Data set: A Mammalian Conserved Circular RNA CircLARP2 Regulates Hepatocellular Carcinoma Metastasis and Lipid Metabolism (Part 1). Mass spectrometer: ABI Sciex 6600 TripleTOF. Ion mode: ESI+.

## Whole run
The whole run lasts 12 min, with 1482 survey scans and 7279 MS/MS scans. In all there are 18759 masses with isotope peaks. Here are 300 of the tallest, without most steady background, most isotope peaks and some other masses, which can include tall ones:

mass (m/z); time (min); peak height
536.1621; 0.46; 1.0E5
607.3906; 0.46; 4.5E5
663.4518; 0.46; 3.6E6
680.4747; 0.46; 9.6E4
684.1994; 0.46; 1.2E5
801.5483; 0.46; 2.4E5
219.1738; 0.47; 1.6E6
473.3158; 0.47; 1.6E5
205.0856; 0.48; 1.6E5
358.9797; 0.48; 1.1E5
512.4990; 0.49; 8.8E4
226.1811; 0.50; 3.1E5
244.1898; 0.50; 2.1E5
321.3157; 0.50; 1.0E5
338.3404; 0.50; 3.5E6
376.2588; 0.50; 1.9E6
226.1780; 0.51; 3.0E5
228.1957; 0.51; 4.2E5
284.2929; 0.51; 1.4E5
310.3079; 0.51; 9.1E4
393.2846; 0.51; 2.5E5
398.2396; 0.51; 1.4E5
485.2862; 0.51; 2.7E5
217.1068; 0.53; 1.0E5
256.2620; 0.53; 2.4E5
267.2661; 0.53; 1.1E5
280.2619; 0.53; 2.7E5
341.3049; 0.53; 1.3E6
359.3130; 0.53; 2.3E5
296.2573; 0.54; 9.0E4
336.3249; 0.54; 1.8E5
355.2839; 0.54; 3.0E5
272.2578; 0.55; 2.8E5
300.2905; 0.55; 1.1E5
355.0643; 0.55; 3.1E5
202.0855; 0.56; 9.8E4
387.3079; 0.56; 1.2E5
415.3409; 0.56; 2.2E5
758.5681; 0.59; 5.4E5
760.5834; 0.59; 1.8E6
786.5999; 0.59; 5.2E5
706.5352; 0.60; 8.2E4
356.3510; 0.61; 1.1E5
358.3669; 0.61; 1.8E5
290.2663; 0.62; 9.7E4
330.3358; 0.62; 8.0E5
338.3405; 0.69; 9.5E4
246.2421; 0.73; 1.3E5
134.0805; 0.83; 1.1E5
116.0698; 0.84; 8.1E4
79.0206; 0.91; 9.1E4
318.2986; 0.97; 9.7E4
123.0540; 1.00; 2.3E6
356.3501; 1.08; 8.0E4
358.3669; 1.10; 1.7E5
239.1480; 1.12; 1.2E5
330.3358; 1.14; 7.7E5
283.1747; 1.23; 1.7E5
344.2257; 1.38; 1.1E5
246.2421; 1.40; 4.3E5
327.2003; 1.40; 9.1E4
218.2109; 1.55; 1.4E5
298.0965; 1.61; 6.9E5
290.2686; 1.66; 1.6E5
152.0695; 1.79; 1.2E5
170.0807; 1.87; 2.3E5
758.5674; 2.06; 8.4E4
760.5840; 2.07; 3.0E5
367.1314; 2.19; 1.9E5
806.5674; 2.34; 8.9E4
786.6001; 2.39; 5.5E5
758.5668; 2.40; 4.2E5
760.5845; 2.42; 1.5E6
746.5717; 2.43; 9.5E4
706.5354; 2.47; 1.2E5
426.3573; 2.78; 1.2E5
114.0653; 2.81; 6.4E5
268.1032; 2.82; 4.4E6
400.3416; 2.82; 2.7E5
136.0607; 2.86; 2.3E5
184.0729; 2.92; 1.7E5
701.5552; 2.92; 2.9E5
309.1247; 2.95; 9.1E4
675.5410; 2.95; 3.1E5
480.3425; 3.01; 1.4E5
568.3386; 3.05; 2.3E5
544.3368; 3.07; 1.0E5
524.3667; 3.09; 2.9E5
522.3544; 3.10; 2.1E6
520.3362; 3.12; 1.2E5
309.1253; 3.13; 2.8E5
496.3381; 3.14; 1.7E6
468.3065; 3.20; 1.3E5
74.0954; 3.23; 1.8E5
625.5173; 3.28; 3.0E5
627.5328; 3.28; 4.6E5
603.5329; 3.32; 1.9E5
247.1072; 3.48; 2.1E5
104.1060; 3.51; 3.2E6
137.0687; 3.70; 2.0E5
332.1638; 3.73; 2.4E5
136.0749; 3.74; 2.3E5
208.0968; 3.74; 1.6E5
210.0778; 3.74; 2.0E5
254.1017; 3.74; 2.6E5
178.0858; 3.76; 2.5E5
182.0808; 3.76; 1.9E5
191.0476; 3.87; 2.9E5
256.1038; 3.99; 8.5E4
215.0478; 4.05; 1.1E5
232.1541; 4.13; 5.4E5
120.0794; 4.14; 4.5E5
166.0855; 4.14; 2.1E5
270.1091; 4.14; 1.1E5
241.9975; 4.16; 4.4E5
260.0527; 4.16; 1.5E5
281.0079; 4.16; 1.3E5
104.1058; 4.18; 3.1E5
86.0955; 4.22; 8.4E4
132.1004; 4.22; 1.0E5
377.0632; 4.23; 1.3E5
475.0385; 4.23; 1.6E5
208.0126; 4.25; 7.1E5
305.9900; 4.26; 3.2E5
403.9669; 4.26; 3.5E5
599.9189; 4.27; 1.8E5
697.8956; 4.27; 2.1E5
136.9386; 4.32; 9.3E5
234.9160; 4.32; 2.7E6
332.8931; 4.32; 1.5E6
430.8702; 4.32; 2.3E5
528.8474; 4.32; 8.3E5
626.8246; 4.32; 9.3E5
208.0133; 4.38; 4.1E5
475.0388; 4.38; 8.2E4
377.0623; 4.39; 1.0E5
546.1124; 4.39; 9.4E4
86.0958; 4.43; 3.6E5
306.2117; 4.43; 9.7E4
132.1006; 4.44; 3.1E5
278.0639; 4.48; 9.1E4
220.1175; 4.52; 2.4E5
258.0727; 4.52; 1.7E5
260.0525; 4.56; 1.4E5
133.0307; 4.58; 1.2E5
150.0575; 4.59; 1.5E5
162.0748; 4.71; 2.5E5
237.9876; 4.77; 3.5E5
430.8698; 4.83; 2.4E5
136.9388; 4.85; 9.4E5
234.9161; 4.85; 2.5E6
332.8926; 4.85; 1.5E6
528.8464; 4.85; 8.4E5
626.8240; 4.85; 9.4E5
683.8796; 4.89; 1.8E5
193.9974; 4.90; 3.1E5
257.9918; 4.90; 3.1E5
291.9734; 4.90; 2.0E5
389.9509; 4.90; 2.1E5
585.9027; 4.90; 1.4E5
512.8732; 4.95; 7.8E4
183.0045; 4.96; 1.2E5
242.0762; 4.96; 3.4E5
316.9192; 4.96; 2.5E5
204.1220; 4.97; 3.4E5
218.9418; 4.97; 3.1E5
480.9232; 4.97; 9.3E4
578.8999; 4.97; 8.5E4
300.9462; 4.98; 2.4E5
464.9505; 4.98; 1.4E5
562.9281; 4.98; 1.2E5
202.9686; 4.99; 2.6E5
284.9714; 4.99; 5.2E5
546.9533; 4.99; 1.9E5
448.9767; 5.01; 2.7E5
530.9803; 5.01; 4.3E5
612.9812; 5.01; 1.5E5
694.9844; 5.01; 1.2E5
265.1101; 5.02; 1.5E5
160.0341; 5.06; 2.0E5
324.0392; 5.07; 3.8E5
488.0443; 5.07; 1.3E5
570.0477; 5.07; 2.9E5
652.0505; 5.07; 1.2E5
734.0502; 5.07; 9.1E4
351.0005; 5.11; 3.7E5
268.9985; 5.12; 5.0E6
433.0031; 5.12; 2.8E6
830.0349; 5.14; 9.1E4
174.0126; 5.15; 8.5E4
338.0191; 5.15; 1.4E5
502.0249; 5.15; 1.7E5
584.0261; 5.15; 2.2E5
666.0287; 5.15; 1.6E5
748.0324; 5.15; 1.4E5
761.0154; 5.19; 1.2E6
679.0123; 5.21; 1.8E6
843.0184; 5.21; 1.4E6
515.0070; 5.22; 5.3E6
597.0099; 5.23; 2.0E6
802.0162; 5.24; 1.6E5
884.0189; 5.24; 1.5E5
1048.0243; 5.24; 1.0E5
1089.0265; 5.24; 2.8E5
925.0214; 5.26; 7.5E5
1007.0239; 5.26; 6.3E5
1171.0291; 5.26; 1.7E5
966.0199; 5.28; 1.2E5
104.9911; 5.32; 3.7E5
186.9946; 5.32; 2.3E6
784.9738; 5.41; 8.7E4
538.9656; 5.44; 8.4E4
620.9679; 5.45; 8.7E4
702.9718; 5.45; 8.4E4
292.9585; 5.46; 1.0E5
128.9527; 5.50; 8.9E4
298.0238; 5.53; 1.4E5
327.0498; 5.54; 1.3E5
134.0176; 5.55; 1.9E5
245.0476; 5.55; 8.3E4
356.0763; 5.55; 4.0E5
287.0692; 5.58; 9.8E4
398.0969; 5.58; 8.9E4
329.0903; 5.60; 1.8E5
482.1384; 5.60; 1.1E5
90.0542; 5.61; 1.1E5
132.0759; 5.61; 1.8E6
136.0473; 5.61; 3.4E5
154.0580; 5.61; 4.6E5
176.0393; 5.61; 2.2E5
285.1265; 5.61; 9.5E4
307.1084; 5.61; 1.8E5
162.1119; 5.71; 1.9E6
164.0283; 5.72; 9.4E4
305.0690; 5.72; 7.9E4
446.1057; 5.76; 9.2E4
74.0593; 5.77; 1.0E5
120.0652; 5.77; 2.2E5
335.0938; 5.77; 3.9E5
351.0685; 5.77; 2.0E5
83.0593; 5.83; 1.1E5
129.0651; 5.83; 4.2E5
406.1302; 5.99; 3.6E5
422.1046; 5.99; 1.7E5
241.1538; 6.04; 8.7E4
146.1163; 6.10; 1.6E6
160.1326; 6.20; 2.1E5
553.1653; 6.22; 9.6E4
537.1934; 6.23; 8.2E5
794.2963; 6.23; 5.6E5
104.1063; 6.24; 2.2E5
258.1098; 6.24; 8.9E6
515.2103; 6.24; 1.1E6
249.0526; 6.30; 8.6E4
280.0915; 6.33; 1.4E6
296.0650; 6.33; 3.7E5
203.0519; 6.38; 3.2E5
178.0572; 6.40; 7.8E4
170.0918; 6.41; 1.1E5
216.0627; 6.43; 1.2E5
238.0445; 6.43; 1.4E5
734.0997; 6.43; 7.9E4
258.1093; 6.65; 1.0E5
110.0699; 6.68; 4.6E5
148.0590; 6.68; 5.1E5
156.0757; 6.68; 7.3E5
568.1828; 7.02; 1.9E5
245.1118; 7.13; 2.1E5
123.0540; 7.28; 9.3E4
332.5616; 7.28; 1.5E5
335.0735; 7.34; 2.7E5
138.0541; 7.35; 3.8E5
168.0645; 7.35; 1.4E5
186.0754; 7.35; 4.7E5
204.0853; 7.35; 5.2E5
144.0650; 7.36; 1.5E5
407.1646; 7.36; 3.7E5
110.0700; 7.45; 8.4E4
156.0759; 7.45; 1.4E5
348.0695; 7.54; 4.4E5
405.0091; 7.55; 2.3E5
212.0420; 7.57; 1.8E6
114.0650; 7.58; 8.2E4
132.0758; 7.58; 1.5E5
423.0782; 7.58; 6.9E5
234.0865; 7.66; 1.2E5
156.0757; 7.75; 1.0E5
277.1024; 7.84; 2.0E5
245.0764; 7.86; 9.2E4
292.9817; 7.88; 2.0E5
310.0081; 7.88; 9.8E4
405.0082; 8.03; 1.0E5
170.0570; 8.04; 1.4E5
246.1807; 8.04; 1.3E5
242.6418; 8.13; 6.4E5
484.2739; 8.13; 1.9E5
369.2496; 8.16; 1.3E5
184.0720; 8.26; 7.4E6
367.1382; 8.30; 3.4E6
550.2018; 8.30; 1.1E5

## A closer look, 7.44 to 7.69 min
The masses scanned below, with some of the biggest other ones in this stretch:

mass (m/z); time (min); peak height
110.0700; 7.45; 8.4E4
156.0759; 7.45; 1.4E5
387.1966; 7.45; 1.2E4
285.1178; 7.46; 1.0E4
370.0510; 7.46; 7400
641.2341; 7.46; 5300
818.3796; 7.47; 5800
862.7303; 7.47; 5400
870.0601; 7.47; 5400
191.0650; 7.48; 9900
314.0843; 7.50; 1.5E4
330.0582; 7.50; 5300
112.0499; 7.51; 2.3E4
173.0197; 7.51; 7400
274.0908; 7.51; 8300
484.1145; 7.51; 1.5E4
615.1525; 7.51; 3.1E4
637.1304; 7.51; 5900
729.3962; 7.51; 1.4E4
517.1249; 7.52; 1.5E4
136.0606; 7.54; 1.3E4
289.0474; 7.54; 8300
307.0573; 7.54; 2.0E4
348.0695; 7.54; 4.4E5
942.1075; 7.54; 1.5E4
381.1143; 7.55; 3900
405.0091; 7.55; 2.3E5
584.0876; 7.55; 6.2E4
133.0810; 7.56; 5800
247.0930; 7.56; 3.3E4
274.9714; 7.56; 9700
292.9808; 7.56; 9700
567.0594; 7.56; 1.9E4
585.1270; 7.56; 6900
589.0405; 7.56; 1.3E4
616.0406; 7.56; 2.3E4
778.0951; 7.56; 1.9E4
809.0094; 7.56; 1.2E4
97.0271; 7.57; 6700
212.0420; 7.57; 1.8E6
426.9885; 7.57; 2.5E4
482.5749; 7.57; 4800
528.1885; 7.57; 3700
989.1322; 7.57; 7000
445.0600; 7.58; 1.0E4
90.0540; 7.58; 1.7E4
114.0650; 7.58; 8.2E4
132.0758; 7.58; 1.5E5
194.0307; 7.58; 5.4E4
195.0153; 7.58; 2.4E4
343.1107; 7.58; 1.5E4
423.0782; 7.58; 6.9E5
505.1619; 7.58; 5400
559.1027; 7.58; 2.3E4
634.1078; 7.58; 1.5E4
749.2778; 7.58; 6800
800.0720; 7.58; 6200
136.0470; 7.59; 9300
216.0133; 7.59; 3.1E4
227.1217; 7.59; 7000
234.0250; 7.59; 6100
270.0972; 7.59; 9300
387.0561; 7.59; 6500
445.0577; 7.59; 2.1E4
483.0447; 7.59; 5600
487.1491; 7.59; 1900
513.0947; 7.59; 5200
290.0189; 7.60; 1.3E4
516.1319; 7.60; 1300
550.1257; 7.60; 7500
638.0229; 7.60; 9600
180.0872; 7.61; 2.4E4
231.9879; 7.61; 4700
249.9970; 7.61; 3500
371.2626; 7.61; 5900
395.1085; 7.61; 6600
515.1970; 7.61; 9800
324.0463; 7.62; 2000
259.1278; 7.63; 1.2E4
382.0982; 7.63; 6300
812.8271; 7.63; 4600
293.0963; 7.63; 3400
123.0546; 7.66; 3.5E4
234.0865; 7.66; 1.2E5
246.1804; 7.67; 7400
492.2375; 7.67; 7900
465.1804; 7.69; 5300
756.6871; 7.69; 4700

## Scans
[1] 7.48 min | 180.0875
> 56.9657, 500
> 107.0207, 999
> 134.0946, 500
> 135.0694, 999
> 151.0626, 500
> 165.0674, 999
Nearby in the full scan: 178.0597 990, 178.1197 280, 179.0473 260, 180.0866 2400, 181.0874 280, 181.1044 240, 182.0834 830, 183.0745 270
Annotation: Ion formula probably C7H10N5O+. A better scan would help confirm this. Much of the strong signal is not assigned to this ion.

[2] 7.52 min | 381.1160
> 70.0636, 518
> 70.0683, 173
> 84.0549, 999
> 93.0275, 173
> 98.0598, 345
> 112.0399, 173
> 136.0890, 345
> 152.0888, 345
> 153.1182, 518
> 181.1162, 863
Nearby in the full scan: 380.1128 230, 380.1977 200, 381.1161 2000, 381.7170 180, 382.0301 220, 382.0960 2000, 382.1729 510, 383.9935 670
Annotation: Fragments with one fitting formula: 112.0399 C5H6NO2+, 70.0636 C4H8N+.

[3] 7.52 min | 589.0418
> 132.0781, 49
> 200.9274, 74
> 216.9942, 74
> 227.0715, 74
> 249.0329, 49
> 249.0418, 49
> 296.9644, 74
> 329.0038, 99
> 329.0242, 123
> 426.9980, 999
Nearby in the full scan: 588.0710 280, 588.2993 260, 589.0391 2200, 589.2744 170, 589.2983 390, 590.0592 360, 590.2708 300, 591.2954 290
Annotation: Ion formula C15H24N2NaO17P2+; adduct and structure open.

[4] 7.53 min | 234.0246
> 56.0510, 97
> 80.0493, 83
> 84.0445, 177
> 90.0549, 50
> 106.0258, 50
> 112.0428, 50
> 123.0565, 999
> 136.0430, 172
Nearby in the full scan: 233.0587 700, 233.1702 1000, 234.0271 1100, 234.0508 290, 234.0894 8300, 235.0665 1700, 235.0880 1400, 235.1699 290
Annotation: [M+Na]+ of C4H10N3O5P, probably Phosphocreatine, CN(CC(=O)O)C(=N)NP(=O)(O)O. Confidence 0.74. Likely class: Carboxylic acids and derivatives. This ion alone may not settle the call. The spectrum may be mixed.
Peak formulas, by exact mass:
84.0445: C4H6NO+
90.0549: C3H8NO2+

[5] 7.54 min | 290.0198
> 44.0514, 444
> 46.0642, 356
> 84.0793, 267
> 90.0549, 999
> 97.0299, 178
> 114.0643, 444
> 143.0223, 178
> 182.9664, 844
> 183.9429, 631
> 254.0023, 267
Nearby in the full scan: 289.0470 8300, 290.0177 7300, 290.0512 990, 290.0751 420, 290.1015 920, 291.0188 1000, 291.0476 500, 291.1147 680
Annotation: Fragments with one fitting formula: 90.0549 C3H8NO2+, 84.0793 C5H10N+, 46.0642 C2H8N+.

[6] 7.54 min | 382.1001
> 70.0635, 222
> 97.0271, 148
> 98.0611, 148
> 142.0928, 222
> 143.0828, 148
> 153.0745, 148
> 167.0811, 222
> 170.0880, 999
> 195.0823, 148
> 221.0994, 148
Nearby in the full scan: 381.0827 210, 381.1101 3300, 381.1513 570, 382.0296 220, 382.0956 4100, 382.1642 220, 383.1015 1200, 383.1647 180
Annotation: Fragments with one fitting formula: 98.0611 C5H8NO+.

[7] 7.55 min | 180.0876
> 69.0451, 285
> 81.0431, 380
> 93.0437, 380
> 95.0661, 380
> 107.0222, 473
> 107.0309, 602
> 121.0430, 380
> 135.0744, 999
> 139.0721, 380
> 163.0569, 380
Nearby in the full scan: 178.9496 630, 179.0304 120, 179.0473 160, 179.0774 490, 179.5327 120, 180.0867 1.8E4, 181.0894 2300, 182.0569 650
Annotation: Ion formula probably C7H10N5O+. A better scan would help confirm this.

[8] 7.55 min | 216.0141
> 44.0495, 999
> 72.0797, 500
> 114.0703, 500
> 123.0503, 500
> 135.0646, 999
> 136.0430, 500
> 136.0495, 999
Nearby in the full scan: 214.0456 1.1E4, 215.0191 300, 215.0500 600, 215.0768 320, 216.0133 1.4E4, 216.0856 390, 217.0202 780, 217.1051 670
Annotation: Ion formula C4H8N3NaO4P+; adduct and structure open. This ion alone may not settle the call. Much of the strong signal is not assigned to this ion.

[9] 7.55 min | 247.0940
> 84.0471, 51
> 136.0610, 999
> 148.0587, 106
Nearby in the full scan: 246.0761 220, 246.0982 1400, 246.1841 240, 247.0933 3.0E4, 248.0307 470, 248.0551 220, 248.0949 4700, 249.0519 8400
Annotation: Ion formula C10H11N6O2+; adduct and structure open. A better scan would help confirm this. Confidence 0.93.
Possible structures for C10H10N6O2 [M+H]+ (probability):
Nc1ncnc2c1ncn2C1CCC(=O)NC1=O (in silico), p=0.08
O=C1CCC(C(=O)Nc2ncnc3nc[nH]c23)N1 (in silico), p=0.04
other, p=0.88
Peak formulas, by exact mass:
136.0610: C5H6N5+

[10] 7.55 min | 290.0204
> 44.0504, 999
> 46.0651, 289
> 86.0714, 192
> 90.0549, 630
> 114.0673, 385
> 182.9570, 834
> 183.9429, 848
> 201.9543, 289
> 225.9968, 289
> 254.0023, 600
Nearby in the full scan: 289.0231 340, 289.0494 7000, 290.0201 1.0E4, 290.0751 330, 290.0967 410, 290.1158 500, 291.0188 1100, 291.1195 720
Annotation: Fragments with one fitting formula: 46.0651 C2H8N+, 44.0504 C2H6N+.

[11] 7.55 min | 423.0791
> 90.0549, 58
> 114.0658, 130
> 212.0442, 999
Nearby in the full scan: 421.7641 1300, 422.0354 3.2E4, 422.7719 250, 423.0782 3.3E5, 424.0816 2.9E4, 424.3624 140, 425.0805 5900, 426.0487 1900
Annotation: Elutes with scan 4, and together they fit one molecule, C4H10N3O5P, as [M+Na]+ there and [2M+H]+ here. So this ion is probably C8H21N6O10P2+.
Peak formulas, by exact mass:
90.0549: C3H8NO2+
114.0658: C4H8N3O+

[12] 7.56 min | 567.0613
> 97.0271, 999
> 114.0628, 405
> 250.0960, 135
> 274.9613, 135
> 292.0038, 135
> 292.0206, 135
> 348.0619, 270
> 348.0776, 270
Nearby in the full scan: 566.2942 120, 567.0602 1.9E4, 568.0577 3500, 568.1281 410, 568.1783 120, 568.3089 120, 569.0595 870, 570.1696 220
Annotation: Comes out with scan 3, and the two masses fit one molecule, C15H24N2O17P2, as [M+Na]+ there and [M+H]+ here. [M+H]+ of C15H24N2O17P2; a weak lead is Uridine diphosphate glucose, O=c1nc(O)ccn1C1OC(COP(=O)(O)OP(=O)(O)OC2OC(CO)C(O)C(O)C2O)C(O)C1O or something close to it. Confidence 0.53. Likely class: Pyrimidine nucleotides. A better scan would help confirm this.
Peak formulas, by exact mass:
97.0271: C5H5O2+
292.0206: C9H11NO8P+
348.0619: C9H20NO9P2+

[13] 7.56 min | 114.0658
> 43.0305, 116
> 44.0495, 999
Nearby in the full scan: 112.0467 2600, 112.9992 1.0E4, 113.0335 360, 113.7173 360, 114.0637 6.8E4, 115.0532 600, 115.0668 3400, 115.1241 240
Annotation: Ion formula C4H8N3O+; adduct and structure open. May be an in-source fragment. Confidence 1.00.
Peak formulas, by exact mass:
44.0495: C2H6N+ (C2H2N2O lost)

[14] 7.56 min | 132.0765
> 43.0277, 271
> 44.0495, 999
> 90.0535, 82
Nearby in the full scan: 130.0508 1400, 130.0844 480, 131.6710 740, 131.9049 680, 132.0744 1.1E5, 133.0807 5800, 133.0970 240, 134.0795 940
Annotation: Likely Creatine, CN(CC(=O)O)C(=N)N or a close isomer (C4H9N3O2, [M+H]+). Confidence 0.74. Likely class: Carboxylic acids and derivatives.
Possible structures for C4H9N3O2 [M+H]+ (probability):
Creatine, CN(CC(=O)O)C(=N)N, p=0.45
other, p=0.55
Peak formulas, by exact mass:
44.0495: C2H6N+ (C2H4N2O2 lost)
90.0535: C3H8NO2+ (CH2N2 lost)

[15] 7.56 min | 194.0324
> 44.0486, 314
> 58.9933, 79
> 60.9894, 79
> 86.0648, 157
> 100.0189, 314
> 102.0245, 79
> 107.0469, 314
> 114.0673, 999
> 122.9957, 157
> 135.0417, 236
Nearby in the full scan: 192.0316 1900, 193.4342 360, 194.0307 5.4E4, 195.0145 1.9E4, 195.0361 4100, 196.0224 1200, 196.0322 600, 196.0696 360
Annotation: Comes out with scan 8, and the two masses fit one molecule, C4H8N3O4P, as [M+Na]+ there and [M+H]+ here. The ion is then C4H9N3O4P+.
Peak formulas, by exact mass:
44.0486: C2H6N+
114.0673: C4H8N3O+ (HPO3 lost)

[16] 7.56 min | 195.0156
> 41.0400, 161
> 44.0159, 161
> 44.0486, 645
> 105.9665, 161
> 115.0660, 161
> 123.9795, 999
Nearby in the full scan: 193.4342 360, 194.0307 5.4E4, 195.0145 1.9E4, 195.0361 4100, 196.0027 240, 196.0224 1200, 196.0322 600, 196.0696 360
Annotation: Ion formula C4H8N2O5P+; adduct and structure open. This ion alone may not settle the call. Confidence 0.98.
Peak formulas, by exact mass:
41.0400: C3H5+
44.0486: C2H6N+
123.9795: CH3NO4P+ (C3H5NO lost)

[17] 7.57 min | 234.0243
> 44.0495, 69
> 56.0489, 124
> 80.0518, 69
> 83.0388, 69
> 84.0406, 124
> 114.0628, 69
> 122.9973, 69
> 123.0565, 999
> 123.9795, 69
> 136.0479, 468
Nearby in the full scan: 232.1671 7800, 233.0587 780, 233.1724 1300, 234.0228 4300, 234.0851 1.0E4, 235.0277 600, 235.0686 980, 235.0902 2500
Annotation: [M+Na]+ of C4H10N3O5P, probably Phosphocreatine, CN(CC(=O)O)C(=N)NP(=O)(O)O. Confidence 0.74. Likely class: Carboxylic acids and derivatives. This ion alone may not settle the call. The spectrum may be mixed.
Peak formulas, by exact mass:
44.0495: C2H6N+
56.0489: C3H6N+
84.0406: C2H7NNaO+
123.9795: CH3NO4P+
136.0479: C4H7N3NaO+ (H3PO4 lost)

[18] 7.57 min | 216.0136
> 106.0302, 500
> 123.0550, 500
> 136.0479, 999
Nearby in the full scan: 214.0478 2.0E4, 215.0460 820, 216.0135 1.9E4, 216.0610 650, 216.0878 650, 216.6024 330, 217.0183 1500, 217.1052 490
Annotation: Ion formula C4H8N3NaO4P+; adduct and structure open. This ion alone may not settle the call. Confidence 0.91.
Peak formulas, by exact mass:
136.0479: C4H7N3NaO+ (HPO3 lost)

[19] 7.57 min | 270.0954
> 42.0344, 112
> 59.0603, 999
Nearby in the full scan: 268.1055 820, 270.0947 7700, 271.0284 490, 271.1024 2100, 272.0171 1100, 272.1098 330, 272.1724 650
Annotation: Fragments with one fitting formula: 59.0603 C2H7N2+, 42.0344 C2H4N+.

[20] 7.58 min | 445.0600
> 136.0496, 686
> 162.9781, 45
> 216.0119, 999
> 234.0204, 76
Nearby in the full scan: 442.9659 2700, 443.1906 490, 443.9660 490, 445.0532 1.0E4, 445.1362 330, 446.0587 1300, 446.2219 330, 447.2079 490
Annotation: Ion formula probably C8H20N6NaO10P2+. Confidence 0.84. Likely class: Carboxylic acids and derivatives.
Peak formulas, by exact mass:
136.0496: C6H6N3O+

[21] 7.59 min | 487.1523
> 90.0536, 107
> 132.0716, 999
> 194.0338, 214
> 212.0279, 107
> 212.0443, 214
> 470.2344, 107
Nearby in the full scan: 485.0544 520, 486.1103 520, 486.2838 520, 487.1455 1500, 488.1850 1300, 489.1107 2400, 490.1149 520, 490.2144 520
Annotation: Ion formula C18H28N2NaO12+; adduct and structure open. This ion alone may not settle the call. Much of the strong signal is not assigned to this ion.

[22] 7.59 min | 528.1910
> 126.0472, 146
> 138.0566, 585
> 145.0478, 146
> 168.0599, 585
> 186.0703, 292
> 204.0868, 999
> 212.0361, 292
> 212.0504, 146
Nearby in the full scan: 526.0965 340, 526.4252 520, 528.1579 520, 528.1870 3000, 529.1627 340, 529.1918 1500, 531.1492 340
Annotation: Ion formula C20H34NO15+; adduct and structure open.

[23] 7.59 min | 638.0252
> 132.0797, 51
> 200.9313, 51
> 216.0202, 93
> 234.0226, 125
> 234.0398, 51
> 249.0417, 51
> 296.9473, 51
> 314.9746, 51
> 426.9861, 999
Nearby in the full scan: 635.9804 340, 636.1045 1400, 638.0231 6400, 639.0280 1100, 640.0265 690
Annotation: Formula candidates: C16H22N3O20P2+ 0.44.

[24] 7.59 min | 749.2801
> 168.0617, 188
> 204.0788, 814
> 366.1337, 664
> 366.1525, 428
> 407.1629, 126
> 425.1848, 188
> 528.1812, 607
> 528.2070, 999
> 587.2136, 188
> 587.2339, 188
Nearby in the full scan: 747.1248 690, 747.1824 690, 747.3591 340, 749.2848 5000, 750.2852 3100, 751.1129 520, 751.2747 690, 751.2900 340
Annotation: Ion formula probably C28H49N2O21+. Confidence 0.74.
Possible structures for C28H48N2O21 [M+H]+ (probability):
CC(=O)NC1C(OC2C(O)OC(CO)C(O)C2O)OC(CO)C(OC2OC(CO)C(O)C(OC3OC(CO)C(O)C(O)C3O)C2NC(C)=O)C1O, p=0.15
CC(=O)NC1C(O)OC(CO)C(OC2OC(CO)C(OC3OC(CO)C(OC4OC(CO)C(O)C(O)C4NC(C)=O)C(O)C3O)C(O)C2O)C1O, p=0.08
beta-Galp-(1->3)-[beta-Galp-(1->4)-GlcpNAc-(1->6)]-GalpNAc, CC(=O)NC1C(OCC2OC(O)C(NC(C)=O)C(OC3OC(CO)C(O)C(O)C3O)C2O)OC(CO)C(OC2OC(CO)C(O)C(O)C2O)C1O, p=0.07
beta-Galp-(1->4)-GlcpNAc-(1->3)-Galp-(1->3)-GlcpNAc, CC(=O)NC1C(OC2C(O)C(CO)OC(OC3C(O)C(CO)OC(O)C3NC(C)=O)C2O)OC(CO)C(OC2OC(CO)C(O)C(O)C2O)C1O, p=0.05
CC(=O)NC1C(OC2C(CO)OC(OC3C(O)C(CO)OC(OC4C(CO)OC(O)C(O)C4O)C3NC(C)=O)C(O)C2O)OC(CO)C(O)C1O, p=0.05
other, p=0.60
Peak formulas, by exact mass:
204.0788: C15H10N+
366.1337: C21H20NO5+
366.1525: C18H24NO7+

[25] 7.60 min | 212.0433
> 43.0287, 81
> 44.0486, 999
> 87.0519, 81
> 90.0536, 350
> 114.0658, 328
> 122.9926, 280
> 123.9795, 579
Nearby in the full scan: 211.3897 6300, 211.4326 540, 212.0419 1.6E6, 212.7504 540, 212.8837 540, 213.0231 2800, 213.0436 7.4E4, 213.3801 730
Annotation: Comes out with scan 4, and the two masses fit one molecule, C4H10N3O5P, as [M+Na]+ there and [M+H]+ here. [M+H]+ of Phosphocreatine (C4H10N3O5P); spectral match. CN(CC(=O)O)C(=N)NP(=O)(O)O.
Peak formulas, by exact mass:
44.0486: C2H6N+
90.0536: C3H8NO2+
114.0658: C4H8N3O+ (H3PO4 lost)
123.9795: CH3NO4P+ (C3H8N2O lost)

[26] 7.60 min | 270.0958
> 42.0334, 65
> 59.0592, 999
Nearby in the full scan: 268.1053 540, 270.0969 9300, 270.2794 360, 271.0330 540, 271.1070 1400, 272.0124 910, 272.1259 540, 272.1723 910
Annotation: Fragments with one fitting formula: 59.0592 C2H7N2+, 42.0334 C2H4N+.

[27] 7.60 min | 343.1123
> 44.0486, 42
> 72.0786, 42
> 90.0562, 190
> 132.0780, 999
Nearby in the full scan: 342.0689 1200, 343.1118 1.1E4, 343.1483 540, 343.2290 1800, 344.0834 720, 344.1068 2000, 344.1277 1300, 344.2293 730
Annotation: Fragments with one fitting formula: 90.0562 C3H8NO2+. Formula candidates: C14H19N2O8+ 0.30.

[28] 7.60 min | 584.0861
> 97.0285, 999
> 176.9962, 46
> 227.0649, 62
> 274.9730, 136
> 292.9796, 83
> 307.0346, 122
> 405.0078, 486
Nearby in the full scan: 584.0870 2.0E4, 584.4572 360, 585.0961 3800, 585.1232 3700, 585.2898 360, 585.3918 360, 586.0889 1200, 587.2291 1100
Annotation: Comes out with scan 3, and together they fit one molecule, C15H24N2O17P2, as [M+Na]+ there and [M+NH4]+ here. Neutral formula C15H24N2O17P2 ([M+NH4]+); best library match Uridine diphosphate glucose, SMILES O(P(=O)(O)OCC1OC(n2ccc(=O)[nH]c2=O)C(O)C1O)P(=O)(O)OC1OC(CO)C(O)C(O)C1O. Regioisomers cannot be ruled out by MS2.
Peak formulas, by exact mass:
97.0285: C5H5O2+
227.0649: C9H11N2O5+

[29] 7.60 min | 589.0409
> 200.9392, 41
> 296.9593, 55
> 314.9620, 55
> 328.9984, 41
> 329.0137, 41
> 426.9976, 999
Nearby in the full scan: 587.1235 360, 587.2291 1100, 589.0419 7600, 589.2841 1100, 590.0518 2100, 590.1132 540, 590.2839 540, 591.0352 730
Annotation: Appears at about the same time as scan 28, and the two masses fit one molecule, C15H24N2O17P2, as [M+NH4]+ there and [M+Na]+ here. So this ion is probably C15H24N2NaO17P2+.

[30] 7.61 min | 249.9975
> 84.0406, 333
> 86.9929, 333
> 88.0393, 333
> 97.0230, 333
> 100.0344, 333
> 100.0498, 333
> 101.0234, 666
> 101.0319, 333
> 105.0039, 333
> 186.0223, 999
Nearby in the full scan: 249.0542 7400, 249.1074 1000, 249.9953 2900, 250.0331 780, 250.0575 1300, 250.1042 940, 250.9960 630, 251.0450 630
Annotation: Comes out with scan 4, and the two masses fit one molecule, C4H10N3O5P, as [M+Na]+ there and [M+K]+ here. So this ion is probably C4H10KN3O5P+.

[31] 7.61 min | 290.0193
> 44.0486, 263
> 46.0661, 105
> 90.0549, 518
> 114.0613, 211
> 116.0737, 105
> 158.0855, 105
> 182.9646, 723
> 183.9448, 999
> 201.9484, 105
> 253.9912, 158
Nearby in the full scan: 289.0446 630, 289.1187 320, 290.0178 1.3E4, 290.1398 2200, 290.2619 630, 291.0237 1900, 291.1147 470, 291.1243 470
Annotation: Fragments with one fitting formula: 90.0549 C3H8NO2+, 46.0661 C2H8N+, 44.0486 C2H6N+.

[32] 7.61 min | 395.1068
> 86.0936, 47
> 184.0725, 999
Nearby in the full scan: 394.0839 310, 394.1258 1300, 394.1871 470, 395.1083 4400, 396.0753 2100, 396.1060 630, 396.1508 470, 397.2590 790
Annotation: Formula candidates: C17H19N2O9+ 0.32.

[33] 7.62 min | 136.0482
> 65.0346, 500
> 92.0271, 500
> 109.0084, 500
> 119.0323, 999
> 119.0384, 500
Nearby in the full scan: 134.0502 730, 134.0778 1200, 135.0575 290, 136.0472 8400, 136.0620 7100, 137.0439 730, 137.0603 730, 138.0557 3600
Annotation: Appears at about the same time as scan 13, and together they fit one molecule, C4H7N3O, as [M+H]+ there and [M+Na]+ here. The ion is then C4H7N3NaO+.

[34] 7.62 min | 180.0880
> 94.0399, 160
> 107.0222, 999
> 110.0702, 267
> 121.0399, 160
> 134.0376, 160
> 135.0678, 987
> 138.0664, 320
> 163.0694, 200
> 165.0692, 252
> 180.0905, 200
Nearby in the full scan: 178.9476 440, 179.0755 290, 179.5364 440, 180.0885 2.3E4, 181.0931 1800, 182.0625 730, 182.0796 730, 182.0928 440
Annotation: Ion formula probably C7H10N5O+. A better scan would help confirm this. Confidence 0.85.
Peak formulas, by exact mass:
94.0399: C4H4N3+ (C3H6N2O lost)
110.0702: C5H8N3+ (C2H2N2O lost)
121.0399: C6H5N2O+ (CH5N3 lost)
135.0678: C6H7N4+ (CH3NO lost)
138.0664: C6H8N3O+ (CH2N2 lost)

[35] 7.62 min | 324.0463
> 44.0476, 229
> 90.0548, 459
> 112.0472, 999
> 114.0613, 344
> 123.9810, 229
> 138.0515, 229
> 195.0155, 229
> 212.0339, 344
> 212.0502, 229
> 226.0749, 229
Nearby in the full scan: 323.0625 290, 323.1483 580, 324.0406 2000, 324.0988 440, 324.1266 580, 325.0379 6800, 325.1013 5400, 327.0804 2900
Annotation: Ion formula probably C8H16NNaO9P+. A better scan would help confirm this. Much of the strong signal is not assigned to this ion.

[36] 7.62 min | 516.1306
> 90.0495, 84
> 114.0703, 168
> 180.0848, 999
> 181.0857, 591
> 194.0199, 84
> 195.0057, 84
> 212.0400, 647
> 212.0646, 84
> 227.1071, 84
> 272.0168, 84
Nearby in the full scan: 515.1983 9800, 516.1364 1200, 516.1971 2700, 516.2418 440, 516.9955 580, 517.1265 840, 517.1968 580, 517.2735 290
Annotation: Level 4: C19H28F2NO11S+.

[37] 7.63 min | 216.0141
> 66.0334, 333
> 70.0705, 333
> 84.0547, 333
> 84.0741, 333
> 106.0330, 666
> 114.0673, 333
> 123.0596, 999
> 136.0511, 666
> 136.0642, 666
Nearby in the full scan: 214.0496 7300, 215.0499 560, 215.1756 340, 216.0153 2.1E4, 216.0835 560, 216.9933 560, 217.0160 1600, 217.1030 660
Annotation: Ion formula C4H8N3NaO4P+; adduct and structure open. This ion alone may not settle the call. Much of the strong signal is not assigned to this ion.

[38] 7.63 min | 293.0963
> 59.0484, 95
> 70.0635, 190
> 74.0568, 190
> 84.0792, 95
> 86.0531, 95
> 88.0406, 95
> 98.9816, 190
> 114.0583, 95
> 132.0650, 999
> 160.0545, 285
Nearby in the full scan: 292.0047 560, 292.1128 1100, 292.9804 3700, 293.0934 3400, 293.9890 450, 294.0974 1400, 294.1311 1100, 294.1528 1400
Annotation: Fragments with one fitting formula: 132.0650 C5H10NO3+, 88.0406 C3H6NO2+, 84.0792 C5H10N+, 59.0484 C3H7O+. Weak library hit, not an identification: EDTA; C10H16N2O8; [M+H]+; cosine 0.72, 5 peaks. The spectrum may be mixed.

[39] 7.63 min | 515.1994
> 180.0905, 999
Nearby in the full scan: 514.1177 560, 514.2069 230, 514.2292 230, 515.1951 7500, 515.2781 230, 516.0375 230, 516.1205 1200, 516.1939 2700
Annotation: Formula candidates: C24H32N2NaO9+ 0.16.

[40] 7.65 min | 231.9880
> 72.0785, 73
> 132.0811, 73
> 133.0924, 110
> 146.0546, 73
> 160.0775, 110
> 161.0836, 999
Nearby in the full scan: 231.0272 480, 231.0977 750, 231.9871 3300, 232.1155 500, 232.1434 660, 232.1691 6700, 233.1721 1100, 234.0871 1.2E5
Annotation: Appears at about the same time as scan 8, and the two masses fit one molecule, C4H8N3O4P, as [M+Na]+ there and [M+K]+ here. The ion is then C4H8KN3O4P+.

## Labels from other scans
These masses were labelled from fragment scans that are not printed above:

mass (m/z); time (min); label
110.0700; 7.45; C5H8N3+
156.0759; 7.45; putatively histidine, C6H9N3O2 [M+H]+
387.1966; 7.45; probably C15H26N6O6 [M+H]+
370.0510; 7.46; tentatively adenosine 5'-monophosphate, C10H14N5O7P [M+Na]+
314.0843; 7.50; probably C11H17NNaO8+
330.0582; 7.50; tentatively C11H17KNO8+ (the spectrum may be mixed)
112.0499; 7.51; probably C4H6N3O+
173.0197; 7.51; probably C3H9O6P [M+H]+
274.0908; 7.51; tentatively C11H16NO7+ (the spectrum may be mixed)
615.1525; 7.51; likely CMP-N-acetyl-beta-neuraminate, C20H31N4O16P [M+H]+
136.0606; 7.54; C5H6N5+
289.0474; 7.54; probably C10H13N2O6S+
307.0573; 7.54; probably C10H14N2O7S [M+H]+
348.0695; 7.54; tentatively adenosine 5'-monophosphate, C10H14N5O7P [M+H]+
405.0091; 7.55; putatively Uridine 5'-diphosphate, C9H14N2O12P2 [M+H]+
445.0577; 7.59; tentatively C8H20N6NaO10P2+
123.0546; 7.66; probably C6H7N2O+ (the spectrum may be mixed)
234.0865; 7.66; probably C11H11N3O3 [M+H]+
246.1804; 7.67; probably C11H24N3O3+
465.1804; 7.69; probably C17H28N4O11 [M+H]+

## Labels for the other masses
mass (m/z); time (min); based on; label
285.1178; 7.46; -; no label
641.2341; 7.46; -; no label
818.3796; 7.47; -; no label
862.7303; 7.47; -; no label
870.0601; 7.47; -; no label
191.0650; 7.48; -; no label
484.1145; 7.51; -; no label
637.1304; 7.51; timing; probably [M+Na]+ of the molecule that gives 615.1525 (likely CMP-N-acetyl-beta-neuraminate)
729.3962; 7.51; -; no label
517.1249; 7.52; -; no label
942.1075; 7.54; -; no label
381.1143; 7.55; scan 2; no label
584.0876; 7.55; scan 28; putatively Uridine diphosphate glucose or an isomer, C15H24N2O17P2 [M+NH4]+
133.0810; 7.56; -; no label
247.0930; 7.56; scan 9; probably C10H11N6O2+
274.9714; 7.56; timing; probably an in-source fragment of the molecule that gives 584.0876 (putatively Uridine diphosphate glucose or an isomer)
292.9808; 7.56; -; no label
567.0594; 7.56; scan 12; tentatively Uridine diphosphate glucose or an isomer, C15H24N2O17P2 [M+H]+
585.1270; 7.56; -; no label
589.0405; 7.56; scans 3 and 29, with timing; probably [M+Na]+ of the molecule that gives 584.0876 (putatively Uridine diphosphate glucose or an isomer)
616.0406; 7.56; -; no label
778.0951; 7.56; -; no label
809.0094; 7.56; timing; probably [2M+H]+ of the molecule that gives 405.0091 (putatively Uridine 5'-diphosphate)
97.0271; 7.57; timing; probably an in-source fragment of the molecule that gives 584.0876 (putatively Uridine diphosphate glucose or an isomer)
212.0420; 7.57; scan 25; putatively Phosphocreatine, C4H10N3O5P [M+H]+
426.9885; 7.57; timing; probably [M+Na]+ of the molecule that gives 405.0091 (putatively Uridine 5'-diphosphate)
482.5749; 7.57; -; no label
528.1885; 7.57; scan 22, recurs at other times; probably C20H34NO15+ (perhaps background, or a peak's tail)
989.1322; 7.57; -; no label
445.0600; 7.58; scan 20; tentatively C8H20N6NaO10P2+
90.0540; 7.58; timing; probably an in-source fragment of the molecule that gives 212.0420 (putatively Phosphocreatine)
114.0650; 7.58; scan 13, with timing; C4H8N3O+, probably an in-source fragment of the molecule that gives 212.0420 (putatively Phosphocreatine)
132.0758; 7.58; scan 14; likely Creatine or an isomer, C4H9N3O2 [M+H]+
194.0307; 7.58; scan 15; C4H9N3O4P+
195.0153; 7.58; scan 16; probably C4H8N2O5P+
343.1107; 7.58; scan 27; no label
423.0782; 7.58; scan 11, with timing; probably [2M+H]+ of the molecule that gives 212.0420 (putatively Phosphocreatine)
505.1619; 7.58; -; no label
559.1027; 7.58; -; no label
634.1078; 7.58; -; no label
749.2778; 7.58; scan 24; tentatively C28H49N2O21+
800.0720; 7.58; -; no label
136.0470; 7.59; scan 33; probably C4H7N3NaO+ (the spectrum may be mixed)
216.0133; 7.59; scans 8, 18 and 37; probably C4H8N3NaO4P+ (the spectrum may be mixed)
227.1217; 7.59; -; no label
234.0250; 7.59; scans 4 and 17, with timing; probably [M+Na]+ of the molecule that gives 212.0420 (putatively Phosphocreatine)
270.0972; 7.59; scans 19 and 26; no label
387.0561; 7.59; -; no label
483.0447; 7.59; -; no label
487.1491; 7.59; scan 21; probably C18H28N2NaO12+ (the spectrum may be mixed)
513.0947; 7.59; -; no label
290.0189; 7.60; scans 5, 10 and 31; no label
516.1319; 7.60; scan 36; C19H28F2NO11S+
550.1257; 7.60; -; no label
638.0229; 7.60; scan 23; no label
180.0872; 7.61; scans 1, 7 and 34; tentatively C7H10N5O+ (the spectrum may be mixed)
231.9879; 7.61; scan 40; tentatively C4H8KN3O4P+ (the spectrum may be mixed)
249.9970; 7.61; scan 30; tentatively C4H10KN3O5P+ (the spectrum may be mixed)
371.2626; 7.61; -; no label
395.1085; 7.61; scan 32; no label
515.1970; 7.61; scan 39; no label
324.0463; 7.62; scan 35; tentatively C8H16NNaO9P+ (the spectrum may be mixed)
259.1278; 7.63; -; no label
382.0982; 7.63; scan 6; no label
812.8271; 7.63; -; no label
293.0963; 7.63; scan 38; no label
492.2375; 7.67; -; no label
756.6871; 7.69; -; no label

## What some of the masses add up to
- At 7.51 min, 2 masses probably come from one molecule, likely CMP-N-acetyl-beta-neuraminate (C20H31N4O16P): 615.1525 [M+H]+ and 637.1304 [M+Na]+.
- At 7.55 min, 4 masses probably come from one molecule, putatively Uridine diphosphate glucose or an isomer (C15H24N2O17P2): 584.0876 [M+NH4]+, 589.0405 [M+Na]+, 97.0271 fragment and 274.9714 fragment.
- At 7.55 min, 3 masses probably come from one molecule, putatively Uridine 5'-diphosphate (C9H14N2O12P2): 405.0091 [M+H]+, 426.9885 [M+Na]+ and 809.0094 [2M+H]+.
- At 7.57 min, 5 masses probably come from one molecule, putatively Phosphocreatine (C4H10N3O5P): 212.0420 [M+H]+, 234.0250 [M+Na]+, 423.0782 [2M+H]+, 90.0540 fragment and 114.0650 fragment.